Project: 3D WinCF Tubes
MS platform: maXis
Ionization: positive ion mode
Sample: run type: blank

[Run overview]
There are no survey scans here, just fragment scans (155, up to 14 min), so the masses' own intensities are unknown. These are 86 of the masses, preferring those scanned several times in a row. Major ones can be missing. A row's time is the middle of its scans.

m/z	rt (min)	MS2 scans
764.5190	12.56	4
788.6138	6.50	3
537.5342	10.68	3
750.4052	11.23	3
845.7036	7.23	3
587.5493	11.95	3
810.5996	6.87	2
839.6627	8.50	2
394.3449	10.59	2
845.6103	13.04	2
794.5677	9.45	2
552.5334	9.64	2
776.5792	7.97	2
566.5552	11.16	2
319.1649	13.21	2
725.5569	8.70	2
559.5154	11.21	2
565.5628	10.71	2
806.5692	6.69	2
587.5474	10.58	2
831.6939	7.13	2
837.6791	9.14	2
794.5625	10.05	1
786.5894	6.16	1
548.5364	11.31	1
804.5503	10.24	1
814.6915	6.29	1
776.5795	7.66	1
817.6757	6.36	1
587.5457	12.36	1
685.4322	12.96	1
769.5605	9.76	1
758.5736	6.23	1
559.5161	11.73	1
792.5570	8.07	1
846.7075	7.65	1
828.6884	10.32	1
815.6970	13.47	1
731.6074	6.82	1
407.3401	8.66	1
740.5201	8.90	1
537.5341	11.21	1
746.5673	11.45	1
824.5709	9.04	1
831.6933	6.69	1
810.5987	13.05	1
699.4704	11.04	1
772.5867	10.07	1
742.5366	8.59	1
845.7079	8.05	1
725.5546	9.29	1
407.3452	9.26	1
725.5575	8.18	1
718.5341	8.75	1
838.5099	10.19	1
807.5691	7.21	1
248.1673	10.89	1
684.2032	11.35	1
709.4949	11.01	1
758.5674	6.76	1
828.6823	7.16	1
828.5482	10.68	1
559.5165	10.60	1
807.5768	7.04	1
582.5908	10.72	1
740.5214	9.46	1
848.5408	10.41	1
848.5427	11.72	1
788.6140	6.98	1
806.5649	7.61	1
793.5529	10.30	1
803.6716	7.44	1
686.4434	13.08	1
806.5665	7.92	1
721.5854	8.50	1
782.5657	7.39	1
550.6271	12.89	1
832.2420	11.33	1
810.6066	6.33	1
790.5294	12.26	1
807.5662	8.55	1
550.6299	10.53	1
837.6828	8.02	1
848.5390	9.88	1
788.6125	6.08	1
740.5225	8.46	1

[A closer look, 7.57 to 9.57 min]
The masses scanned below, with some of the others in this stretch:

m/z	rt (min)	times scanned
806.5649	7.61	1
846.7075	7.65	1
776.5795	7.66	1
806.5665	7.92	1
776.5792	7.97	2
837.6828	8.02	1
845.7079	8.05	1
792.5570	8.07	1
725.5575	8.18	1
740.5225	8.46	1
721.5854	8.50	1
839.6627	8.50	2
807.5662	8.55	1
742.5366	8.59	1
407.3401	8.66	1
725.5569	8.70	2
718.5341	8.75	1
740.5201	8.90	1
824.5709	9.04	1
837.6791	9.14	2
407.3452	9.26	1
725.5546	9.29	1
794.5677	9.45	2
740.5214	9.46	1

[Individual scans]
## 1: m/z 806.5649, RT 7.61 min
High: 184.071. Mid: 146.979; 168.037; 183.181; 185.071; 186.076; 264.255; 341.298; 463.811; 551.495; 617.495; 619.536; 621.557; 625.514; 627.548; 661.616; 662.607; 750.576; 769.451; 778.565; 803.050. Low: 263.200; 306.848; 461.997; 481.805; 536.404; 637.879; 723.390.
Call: Ion formula probably C46H81NO8P+.
Peak formulas, by exact mass: 263.200 = C17H27O2+; 661.616 = C43H81O4+; 750.576 = C44H81NO6P+ (C2O2 lost); 778.565 = C45H81NO7P+ (CO lost)

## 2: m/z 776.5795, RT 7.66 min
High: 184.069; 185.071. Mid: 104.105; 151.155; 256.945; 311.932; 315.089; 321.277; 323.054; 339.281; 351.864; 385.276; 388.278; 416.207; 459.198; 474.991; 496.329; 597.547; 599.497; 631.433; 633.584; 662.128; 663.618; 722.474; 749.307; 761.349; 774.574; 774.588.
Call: Ion formula probably C42H83NO9P+.

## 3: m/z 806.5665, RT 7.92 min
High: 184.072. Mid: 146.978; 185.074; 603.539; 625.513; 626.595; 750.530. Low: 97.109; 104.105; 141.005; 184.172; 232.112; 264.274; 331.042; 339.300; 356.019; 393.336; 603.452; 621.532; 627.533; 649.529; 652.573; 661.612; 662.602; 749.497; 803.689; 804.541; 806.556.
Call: C46H81NO8P+; most likely C46H80NO8P as [M+H]+. No structure assigned.
Peak formulas, by exact mass: 627.533 = C41H71O4+

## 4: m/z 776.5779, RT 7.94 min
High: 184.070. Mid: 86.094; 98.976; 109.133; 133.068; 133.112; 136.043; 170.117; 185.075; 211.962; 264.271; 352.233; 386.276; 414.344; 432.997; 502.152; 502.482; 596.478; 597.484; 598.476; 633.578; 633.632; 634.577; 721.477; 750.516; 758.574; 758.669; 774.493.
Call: Ion formula probably C42H83NO9P+.

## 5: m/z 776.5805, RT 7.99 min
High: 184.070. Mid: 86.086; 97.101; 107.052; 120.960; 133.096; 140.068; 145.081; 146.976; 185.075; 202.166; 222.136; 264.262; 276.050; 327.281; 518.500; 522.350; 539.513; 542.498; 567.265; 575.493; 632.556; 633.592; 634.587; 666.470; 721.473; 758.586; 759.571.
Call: Ion formula probably C42H83NO9P+.

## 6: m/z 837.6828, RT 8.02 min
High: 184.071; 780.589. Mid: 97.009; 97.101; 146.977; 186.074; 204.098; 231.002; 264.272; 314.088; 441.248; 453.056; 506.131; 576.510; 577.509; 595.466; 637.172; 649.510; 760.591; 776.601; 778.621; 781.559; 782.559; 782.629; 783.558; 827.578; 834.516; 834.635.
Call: Ion formula C47H95N2NaO6P+; adduct and structure open. This ion alone may not settle the call.

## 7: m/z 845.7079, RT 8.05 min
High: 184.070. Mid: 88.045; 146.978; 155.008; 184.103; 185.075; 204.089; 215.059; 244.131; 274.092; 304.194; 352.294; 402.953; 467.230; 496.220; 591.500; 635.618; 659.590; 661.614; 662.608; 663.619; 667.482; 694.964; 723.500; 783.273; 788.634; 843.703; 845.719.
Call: Ion formula probably C48H98N2O7P+.

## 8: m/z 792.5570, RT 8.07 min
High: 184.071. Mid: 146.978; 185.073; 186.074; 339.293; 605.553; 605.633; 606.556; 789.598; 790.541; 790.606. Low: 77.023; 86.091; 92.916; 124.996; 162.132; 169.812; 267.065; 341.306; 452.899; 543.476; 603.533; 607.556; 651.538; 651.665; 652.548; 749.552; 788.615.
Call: C45H79NO8P+; most likely C45H78NO8P as [M+H]+. No structure assigned.
Peak formulas, by exact mass: 543.476 = C36H63O3+; 603.533 = C39H71O4+; 605.553 = C39H73O4+

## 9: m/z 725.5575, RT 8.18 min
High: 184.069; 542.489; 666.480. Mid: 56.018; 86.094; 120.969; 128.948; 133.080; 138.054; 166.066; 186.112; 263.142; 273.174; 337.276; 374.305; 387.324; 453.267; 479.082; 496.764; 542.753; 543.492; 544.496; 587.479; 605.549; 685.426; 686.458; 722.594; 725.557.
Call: Ion formula probably C41H78N2O6P+.

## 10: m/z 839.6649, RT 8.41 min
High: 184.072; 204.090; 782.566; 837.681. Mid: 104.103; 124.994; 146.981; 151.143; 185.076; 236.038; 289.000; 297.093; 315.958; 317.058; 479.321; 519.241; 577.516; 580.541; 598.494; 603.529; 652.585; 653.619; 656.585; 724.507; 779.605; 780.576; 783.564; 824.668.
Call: Ion formula probably C48H92N2O7P+. This scan alone may not settle the call.

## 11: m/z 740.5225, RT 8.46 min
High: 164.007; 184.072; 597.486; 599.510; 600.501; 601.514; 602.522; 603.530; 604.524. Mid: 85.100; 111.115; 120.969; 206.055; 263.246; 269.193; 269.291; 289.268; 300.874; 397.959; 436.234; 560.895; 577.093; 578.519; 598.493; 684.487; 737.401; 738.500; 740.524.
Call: Ion formula probably C41H75NO8P+.

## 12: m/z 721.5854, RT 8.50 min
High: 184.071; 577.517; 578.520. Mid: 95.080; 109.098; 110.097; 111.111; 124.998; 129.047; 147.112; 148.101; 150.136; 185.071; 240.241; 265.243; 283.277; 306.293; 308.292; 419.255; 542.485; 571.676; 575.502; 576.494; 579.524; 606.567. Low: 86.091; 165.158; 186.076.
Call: Tentatively the lipid PC O-31:1 (C39H78NO7P, [M+NH4]+).
Peak formulas, by exact mass: 110.097 = C7H12N+; 147.112 = C6H15N2O2+; 308.292 = C20H38NO+; 576.494 = C36H66NO4+; 578.520 = C33H73NO4P+

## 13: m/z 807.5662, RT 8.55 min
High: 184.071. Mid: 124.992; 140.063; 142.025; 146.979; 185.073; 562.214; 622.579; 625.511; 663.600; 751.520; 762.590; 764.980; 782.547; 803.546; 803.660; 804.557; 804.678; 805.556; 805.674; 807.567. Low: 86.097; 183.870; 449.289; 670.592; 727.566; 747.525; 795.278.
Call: Ion formula probably C45H80N2O8P+.
Peak formulas, by exact mass: 86.097 = C5H12N+; 142.025 = C2H9NO4P+; 747.525 = C44H76O7P+ (CH4N2O lost); 807.567 = C45H80N2O8P+ (precursor)

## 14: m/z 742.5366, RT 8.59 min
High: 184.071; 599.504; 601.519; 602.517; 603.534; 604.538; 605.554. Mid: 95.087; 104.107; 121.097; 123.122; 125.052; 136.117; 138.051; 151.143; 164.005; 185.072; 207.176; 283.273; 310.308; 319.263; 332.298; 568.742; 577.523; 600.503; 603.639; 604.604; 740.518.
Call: Ion formula probably C41H77NO8P+.

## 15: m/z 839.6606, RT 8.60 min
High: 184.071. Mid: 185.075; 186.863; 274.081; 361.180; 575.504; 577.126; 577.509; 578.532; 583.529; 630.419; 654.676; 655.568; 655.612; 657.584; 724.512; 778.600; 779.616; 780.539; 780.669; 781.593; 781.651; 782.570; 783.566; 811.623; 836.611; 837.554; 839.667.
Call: Tentatively the lipid PC O-40:5 (C48H88NO7P, [M+NH4]+). This scan alone may not settle the call.
Peak formulas, by exact mass: 274.081 = C11H17NO5P+; 654.676 = C42H88NO3+; 655.568 = C43H75O4+; 781.651 = C46H90N2O5P+ (C2H2O2 lost); 811.623 = C46H88N2O7P+ (C2H4 lost); 839.667 = C48H92N2O7P+ (precursor)

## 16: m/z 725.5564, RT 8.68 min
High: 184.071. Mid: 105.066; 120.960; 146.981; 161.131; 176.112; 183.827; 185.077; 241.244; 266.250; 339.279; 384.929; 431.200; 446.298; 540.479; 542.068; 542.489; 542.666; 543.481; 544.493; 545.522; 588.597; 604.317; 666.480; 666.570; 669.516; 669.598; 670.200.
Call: Ion formula probably C41H78N2O6P+.
Peak formulas, by exact mass: 105.066 = C3H9N2O2+; 161.131 = C12H17+; 446.298 = C23H45NO5P+; 666.480 = C38H69NO6P+ (C3H9N lost); 669.516 = C39H74O6P+ (C2H4N2 lost)

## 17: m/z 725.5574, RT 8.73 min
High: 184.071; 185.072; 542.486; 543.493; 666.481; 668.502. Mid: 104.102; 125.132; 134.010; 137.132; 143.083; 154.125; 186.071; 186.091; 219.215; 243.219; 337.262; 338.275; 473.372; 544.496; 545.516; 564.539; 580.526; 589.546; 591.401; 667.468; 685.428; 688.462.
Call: Ion formula probably C41H78N2O6P+.
Peak formulas, by exact mass: 125.132 = C9H17+; 137.132 = C10H17+; 186.091 = C12H12NO+; 666.481 = C38H69NO6P+ (C3H9N lost); 668.502 = C38H71NO6P+ (C3H7N lost)

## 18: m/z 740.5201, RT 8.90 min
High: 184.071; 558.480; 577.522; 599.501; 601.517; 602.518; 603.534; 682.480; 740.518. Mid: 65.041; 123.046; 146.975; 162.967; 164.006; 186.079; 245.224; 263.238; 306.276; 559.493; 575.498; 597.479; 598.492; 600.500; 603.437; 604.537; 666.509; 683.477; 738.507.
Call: Ion formula probably C41H75NO8P+.
Peak formulas, by exact mass: 245.224 = C18H29+; 263.238 = C18H31O+; 306.276 = C20H36NO+; 598.492 = C35H69NO4P+; 599.501 = C39H67O4+; 600.500 = C38H66NO4+; 601.517 = C39H69O4+; 603.534 = C39H71O4+; 682.480 = C38H69NO7P+ (C3H6O lost); 740.518 = C41H75NO8P+ (precursor)

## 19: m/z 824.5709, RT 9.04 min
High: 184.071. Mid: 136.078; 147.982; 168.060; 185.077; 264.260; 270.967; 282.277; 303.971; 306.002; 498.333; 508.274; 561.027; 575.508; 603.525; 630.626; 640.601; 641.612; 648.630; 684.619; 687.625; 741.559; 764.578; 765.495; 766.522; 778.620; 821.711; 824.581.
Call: Ion formula probably C44H84NNaO9P+. This scan alone may not settle the call.
Peak formulas, by exact mass: 282.277 = C18H36NO+; 648.630 = C42H82NO3+; 687.625 = C43H84NaO4+

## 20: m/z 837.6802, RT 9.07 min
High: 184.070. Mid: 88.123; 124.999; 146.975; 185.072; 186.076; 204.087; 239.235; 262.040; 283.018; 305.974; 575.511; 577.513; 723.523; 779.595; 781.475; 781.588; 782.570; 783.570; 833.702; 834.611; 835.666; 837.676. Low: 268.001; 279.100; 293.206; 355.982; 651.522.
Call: Ion formula probably C49H94N2O6P+. This scan alone may not settle the call.

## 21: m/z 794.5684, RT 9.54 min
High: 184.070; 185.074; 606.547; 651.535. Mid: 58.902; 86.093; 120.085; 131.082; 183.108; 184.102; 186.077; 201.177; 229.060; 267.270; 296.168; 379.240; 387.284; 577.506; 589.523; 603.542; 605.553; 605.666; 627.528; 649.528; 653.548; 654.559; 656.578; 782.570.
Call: Ion formula probably C45H81NO8P+.

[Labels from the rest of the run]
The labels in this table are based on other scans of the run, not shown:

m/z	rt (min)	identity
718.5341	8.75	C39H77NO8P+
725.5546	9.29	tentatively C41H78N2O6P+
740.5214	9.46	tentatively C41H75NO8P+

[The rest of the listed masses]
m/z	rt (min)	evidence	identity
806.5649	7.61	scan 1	tentatively C46H81NO8P+
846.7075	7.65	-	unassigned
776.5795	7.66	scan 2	tentatively C42H83NO9P+
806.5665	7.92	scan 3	probably C46H80NO8P [M+H]+
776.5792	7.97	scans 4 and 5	tentatively C42H83NO9P+
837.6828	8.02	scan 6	probably C47H95N2NaO6P+
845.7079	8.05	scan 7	tentatively C48H98N2O7P+
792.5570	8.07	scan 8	probably C45H78NO8P [M+H]+
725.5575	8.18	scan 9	tentatively C41H78N2O6P+
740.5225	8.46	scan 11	tentatively C41H75NO8P+
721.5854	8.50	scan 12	tentatively PC O-31:1, C39H78NO7P [M+NH4]+
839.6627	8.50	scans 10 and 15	tentatively PC O-40:5, C48H88NO7P [M+NH4]+
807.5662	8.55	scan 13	tentatively C45H80N2O8P+
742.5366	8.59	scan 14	tentatively C41H77NO8P+
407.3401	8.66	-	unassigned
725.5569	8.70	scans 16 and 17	tentatively C41H78N2O6P+
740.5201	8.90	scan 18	tentatively C41H75NO8P+
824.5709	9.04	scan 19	tentatively C44H84NNaO9P+
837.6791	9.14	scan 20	tentatively C49H94N2O6P+
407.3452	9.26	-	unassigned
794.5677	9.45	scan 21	tentatively C45H81NO8P+